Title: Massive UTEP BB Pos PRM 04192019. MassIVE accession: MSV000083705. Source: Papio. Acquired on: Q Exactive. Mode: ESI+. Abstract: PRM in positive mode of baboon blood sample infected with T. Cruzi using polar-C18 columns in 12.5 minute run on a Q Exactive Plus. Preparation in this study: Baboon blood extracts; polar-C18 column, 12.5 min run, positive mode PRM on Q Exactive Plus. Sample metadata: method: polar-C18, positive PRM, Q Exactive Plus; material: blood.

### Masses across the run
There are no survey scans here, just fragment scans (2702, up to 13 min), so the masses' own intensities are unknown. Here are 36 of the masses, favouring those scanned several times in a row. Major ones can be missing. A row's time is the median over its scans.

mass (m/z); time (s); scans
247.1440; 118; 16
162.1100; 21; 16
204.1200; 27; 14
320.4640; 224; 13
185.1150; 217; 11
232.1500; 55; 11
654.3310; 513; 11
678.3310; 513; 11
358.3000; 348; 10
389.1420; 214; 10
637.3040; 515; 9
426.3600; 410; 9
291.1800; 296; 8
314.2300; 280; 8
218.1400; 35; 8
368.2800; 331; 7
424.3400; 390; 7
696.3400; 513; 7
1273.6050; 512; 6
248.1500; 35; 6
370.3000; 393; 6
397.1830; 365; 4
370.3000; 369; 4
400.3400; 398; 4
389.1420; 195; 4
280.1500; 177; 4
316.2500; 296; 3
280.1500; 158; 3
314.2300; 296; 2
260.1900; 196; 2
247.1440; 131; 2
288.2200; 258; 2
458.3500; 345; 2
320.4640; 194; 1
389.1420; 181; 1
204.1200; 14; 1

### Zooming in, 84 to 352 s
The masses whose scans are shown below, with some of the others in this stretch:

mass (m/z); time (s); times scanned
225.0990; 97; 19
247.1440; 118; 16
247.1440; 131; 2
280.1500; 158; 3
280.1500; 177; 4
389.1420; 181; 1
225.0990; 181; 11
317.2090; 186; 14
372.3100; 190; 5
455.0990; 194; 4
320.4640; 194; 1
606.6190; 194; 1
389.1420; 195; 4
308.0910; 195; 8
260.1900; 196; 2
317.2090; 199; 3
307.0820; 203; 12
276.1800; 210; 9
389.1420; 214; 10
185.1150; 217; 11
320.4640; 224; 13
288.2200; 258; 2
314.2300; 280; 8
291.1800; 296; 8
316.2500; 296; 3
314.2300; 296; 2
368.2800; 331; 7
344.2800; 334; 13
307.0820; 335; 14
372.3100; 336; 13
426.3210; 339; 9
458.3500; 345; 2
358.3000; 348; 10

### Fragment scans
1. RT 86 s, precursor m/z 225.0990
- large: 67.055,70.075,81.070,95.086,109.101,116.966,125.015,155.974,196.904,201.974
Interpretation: Low-mass fragments fit 109.101 C8H13+, 95.086 C7H11+, 81.070 C6H9+, 67.055 C5H7+.

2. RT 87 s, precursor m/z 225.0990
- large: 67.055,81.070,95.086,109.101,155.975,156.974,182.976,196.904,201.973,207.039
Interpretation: Low-mass fragments fit 109.101 C8H13+, 95.086 C7H11+, 81.070 C6H9+, 67.055 C5H7+.

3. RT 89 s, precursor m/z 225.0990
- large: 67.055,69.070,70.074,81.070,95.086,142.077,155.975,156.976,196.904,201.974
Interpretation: Low-mass fragments fit 95.086 C7H11+, 81.070 C6H9+, 69.070 C5H9+, 67.055 C5H7+.

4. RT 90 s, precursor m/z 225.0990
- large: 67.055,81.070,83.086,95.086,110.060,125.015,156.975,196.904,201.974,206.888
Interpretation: Low-mass fragments fit 95.086 C7H11+, 83.086 C6H11+, 81.070 C6H9+, 67.055 C5H7+.

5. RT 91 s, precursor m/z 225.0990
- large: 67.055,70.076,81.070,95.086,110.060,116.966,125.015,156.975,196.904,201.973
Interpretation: Low-mass fragments fit 95.086 C7H11+, 81.070 C6H9+, 67.055 C5H7+.

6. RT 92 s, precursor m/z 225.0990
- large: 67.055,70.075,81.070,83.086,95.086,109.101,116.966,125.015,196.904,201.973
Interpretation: Low-mass fragments fit 109.101 C8H13+, 95.086 C7H11+, 83.086 C6H11+, 81.070 C6H9+, 67.055 C5H7+.

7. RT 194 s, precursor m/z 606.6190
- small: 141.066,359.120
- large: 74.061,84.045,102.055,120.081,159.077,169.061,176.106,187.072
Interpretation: Low-mass fragments fit 102.055 C4H8NO2+, 84.045 C4H6NO+, 74.061 C3H8NO+. Formula candidates: C40H80NO2+ 0.41.

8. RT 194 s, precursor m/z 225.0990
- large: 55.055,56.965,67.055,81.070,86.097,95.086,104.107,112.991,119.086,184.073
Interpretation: Low-mass fragments fit 104.107 C5H14NO+, 95.086 C7H11+, 86.097 C5H12N+, 81.070 C6H9+, 67.055 C5H7+, 55.055 C4H7+. Formula candidates: C9H13N4O3+ 0.26.

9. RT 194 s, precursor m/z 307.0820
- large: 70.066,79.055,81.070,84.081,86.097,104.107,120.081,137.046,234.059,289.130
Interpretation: Low-mass fragments fit 120.081 C8H10N+, 104.107 C5H14NO+, 86.097 C5H12N+, 84.081 C5H10N+, 81.070 C6H9+, 79.055 C6H7+, 70.066 C4H8N+.

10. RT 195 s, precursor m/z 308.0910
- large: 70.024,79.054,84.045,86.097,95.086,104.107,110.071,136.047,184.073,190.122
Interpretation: Low-mass fragments fit 104.107 C5H14NO+, 95.086 C7H11+, 86.097 C5H12N+, 84.045 C4H6NO+, 79.054 C6H7+.

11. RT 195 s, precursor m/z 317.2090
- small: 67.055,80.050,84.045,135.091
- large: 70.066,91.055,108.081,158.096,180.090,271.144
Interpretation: Low-mass fragments fit 108.081 C7H10N+, 91.055 C7H7+, 84.045 C4H6NO+, 80.050 C5H6N+, 70.066 C4H8N+, 67.055 C5H7+.

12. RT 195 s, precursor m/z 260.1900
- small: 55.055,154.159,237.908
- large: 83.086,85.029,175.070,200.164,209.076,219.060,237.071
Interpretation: Low-mass fragments fit 154.159 C10H20N+, 83.086 C6H11+, 55.055 C4H7+.

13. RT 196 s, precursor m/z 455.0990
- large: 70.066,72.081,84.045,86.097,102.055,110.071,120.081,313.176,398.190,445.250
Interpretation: Low-mass fragments fit 102.055 C4H8NO2+, 86.097 C5H12N+, 84.045 C4H6NO+, 72.081 C4H10N+, 70.066 C4H8N+.

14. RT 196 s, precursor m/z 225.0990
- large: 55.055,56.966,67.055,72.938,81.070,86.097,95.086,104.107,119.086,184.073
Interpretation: Low-mass fragments fit 119.086 C9H11+, 104.107 C5H14NO+, 95.086 C7H11+, 86.097 C5H12N+, 81.070 C6H9+, 67.055 C5H7+, 55.055 C4H7+. Formula candidates: C9H13N4O3+ 0.31.

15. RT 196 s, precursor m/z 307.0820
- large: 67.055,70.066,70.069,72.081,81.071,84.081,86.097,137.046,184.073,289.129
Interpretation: Low-mass fragments fit 86.097 C5H12N+, 84.081 C5H10N+, 81.071 C6H9+, 72.081 C4H10N+, 70.066 C4H8N+, 67.055 C5H7+.

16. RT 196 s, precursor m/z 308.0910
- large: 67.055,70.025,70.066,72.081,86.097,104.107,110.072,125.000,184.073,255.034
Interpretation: Low-mass fragments fit 104.107 C5H14NO+, 86.097 C5H12N+, 72.081 C4H10N+, 70.066 C4H8N+, 67.055 C5H7+.

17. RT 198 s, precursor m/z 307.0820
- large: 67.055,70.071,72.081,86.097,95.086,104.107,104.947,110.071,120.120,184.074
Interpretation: Low-mass fragments fit 104.107 C5H14NO+, 95.086 C7H11+, 86.097 C5H12N+, 72.081 C4H10N+, 67.055 C5H7+.

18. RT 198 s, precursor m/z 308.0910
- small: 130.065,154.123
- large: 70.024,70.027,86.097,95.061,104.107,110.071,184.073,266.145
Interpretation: Low-mass fragments fit 104.107 C5H14NO+, 95.061 C5H7N2+, 86.097 C5H12N+. Formula candidates: C13H15ClN5O2+ 0.43.

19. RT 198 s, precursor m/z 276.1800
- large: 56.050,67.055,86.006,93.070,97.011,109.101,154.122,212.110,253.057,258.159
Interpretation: The ion is C13H26NO5+. This scan alone may not settle the call.

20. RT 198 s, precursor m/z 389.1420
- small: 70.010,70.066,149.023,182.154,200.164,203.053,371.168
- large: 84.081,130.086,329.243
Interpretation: Low-mass fragments fit 84.081 C5H10N+, 70.066 C4H8N+.

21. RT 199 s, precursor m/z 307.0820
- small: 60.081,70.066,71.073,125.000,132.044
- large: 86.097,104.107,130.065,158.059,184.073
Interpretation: Low-mass fragments fit 104.107 C5H14NO+, 86.097 C5H12N+, 70.066 C4H8N+, 60.081 C3H10N+.

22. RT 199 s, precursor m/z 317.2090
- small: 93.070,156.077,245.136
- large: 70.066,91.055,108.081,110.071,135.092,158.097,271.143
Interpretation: Low-mass fragments fit 108.081 C7H10N+, 93.070 C7H9+, 91.055 C7H7+, 70.066 C4H8N+.

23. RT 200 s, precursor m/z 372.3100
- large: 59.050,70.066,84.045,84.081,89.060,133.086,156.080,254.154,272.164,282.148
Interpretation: Low-mass fragments fit 89.060 C4H9O2+, 84.081 C5H10N+, 84.045 C4H6NO+, 70.066 C4H8N+, 59.050 C3H7O+.

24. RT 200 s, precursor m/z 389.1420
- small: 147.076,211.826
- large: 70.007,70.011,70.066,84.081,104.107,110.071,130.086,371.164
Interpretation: Low-mass fragments fit 147.076 C5H11N2O3+, 104.107 C5H14NO+, 84.081 C5H10N+, 70.066 C4H8N+.

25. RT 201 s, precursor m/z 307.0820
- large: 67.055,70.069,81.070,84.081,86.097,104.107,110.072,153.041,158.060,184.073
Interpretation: Low-mass fragments fit 104.107 C5H14NO+, 86.097 C5H12N+, 84.081 C5H10N+, 81.070 C6H9+, 67.055 C5H7+.

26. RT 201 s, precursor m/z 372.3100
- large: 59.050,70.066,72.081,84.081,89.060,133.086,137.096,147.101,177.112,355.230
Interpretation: Tentative composition C21H42NO4+. Estimated probability 0.60.
Fragment ions:
  59.050 = C3H7O+
  70.066 = C4H8N+
  72.081 = C4H10N+
  84.081 = C5H10N+
  137.096 = C9H13O+
  147.101 = C7H15O3+

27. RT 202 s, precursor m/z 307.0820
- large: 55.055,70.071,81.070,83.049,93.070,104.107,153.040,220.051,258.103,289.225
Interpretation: Low-mass fragments fit 104.107 C5H14NO+, 93.070 C7H9+, 81.070 C6H9+, 55.055 C4H7+.

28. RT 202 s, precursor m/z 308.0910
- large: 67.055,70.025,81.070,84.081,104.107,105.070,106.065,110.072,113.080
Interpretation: Tentative composition C17H11N5Na+. This scan alone may not settle the call.

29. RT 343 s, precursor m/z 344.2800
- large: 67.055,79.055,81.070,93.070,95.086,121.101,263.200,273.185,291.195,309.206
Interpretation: The ion is C19H38NO4+. Estimated probability 0.96. Likely class: Fatty Acyls. This scan alone may not settle the call.
Fragment ions:
  67.055 = C5H7+
  79.055 = C6H7+
  81.070 = C6H9+
  93.070 = C7H9+
  95.086 = C7H11+
  121.101 = C9H13+
  263.200 = C17H27O2+

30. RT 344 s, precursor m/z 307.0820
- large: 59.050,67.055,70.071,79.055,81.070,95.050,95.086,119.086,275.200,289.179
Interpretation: Tentative composition C15H15O7+. The call may need more than this one scan. Estimated probability 0.52.
Fragment ions:
  59.050 = C3H7O+
  67.055 = C5H7+
  79.055 = C6H7+
  81.070 = C6H9+
  95.050 = C6H7O+
  95.086 = C7H11+
  119.086 = C9H11+ loss of C6H4O7

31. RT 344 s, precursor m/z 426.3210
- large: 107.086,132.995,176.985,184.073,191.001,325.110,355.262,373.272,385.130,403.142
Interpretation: [M+NH4]+ of C24H40O5; a weak lead is cholic acid, CC(CCC(=O)O)C1CCC2C3C(O)CC4CC(O)CCC4(C)C3CC(O)C12C or something close to it. Estimated probability 0.69. Likely class: Steroids and steroid derivatives.
Fragment ions:
  107.086 = C8H11+
  355.262 = C24H35O2+
  373.272 = C24H37O3+ loss of 2 H2O + NH3
Possible structures for C24H40O5 [M+NH4]+ (probability):
  cholic acid, CC(CCC(=O)O)C1CCC2C3C(O)CC4CC(O)CCC4(C)C3CC(O)C12C 0.07
  1,3,12-Trihydroxycholan-24-oic acid, CC(CCC(=O)O)C1CCC2C3CCC4CC(O)CC(O)C4(C)C3CC(O)C12C 0.05
  1beta,3alpha,7alpha-Trihydroxy-5beta-cholan-24-oic Acid, CC(CCC(=O)O)C1CCC2C3C(O)CC4CC(O)CC(O)C4(C)C3CCC12C 0.04
  avicholic acid, CC(CCC(=O)O)C1C(O)CC2C3C(O)CC4CC(O)CCC4(C)C3CCC21C 0.04
  CC(CCC(=O)O)C1CCC2C3C(O)CC4CCC(O)CC4(C)C3CC(O)C12C 0.03
  not listed 0.77

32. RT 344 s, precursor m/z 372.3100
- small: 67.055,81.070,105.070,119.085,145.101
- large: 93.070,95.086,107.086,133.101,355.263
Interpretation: The ion is C21H42NO4+. This scan alone may not settle the call. Estimated probability 0.93.
Fragment ions:
  67.055 = C5H7+
  81.070 = C6H9+
  93.070 = C7H9+
  95.086 = C7H11+
  105.070 = C8H9+
  107.086 = C8H11+
  119.085 = C9H11+
  133.101 = C10H13+
  145.101 = C11H13+

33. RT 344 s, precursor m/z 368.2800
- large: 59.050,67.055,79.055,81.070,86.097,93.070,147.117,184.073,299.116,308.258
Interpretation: Tentative composition C21H38NO4+. Estimated probability 0.86.
Fragment ions:
  59.050 = C3H7O+
  67.055 = C5H7+
  79.055 = C6H7+
  81.070 = C6H9+
  86.097 = C5H12N+
  93.070 = C7H9+
  147.117 = C11H15+
  308.258 = C19H34NO2+ loss of C2H4O2

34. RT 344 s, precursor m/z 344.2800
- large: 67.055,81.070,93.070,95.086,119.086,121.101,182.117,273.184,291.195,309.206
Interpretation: The ion is C19H38NO4+. Estimated probability 0.95. Likely class: Fatty Acyls. This scan alone may not settle the call.
Fragment ions:
  67.055 = C5H7+
  81.070 = C6H9+
  93.070 = C7H9+
  95.086 = C7H11+
  119.086 = C9H11+
  121.101 = C9H13+
  182.117 = C10H16NO2+

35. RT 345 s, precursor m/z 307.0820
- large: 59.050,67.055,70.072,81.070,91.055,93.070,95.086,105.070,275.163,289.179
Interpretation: Tentative composition C15H15O7+. The call may need more than this one scan. Estimated probability 0.62.
Fragment ions:
  59.050 = C3H7O+
  67.055 = C5H7+
  81.070 = C6H9+
  91.055 = C7H7+
  93.070 = C7H9+
  95.086 = C7H11+
  105.070 = C8H9+

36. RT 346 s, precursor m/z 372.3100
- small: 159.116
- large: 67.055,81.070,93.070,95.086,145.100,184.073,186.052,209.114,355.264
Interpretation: The ion is C21H42NO4+. This scan alone may not settle the call. Estimated probability 0.93.
Fragment ions:
  67.055 = C5H7+
  81.070 = C6H9+
  93.070 = C7H9+
  95.086 = C7H11+
  145.100 = C11H13+
  159.116 = C12H15+

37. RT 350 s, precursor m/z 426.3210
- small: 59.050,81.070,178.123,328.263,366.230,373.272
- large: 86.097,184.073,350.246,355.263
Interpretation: Low-mass fragments fit 86.097 C5H12N+, 81.070 C6H9+, 59.050 C3H7O+.

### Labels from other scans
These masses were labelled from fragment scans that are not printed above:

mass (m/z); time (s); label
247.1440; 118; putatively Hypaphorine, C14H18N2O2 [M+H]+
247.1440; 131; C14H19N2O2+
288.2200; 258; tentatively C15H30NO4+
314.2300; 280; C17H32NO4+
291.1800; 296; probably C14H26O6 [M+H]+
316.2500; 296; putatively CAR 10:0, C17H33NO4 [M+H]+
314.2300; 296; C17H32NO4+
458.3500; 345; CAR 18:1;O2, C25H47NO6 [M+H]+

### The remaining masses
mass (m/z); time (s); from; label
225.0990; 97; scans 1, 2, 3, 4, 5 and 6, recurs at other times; unlabelled (perhaps background, or a peak's tail)
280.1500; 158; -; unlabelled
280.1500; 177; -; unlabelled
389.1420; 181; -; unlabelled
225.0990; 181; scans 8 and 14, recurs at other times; unlabelled (perhaps background, or a peak's tail)
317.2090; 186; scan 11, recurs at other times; unlabelled (perhaps background, or a peak's tail)
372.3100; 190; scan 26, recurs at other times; tentatively C21H42NO4+ (perhaps background, or a peak's tail)
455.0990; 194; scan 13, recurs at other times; unlabelled (perhaps background, or a peak's tail)
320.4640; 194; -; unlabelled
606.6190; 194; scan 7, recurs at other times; unlabelled (perhaps background, or a peak's tail)
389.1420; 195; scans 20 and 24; unlabelled
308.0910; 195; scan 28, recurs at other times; tentatively C17H11N5Na+ (perhaps background, or a peak's tail)
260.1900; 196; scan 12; unlabelled
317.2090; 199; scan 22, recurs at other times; unlabelled (perhaps background, or a peak's tail)
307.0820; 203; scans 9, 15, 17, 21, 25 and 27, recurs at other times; unlabelled (perhaps background, or a peak's tail)
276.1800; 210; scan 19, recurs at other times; probably C13H26NO5+ (perhaps background, or a peak's tail)
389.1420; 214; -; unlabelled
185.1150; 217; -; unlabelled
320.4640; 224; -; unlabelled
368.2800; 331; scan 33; tentatively C21H38NO4+
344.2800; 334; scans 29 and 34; probably C19H38NO4+
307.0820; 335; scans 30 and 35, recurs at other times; tentatively C15H15O7+ (perhaps background, or a peak's tail)
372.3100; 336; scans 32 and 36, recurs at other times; probably C21H42NO4+ (perhaps background, or a peak's tail)
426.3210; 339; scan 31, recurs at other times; tentatively cholic acid or an isomer, C24H40O5 [M+NH4]+ (perhaps background, or a peak's tail)
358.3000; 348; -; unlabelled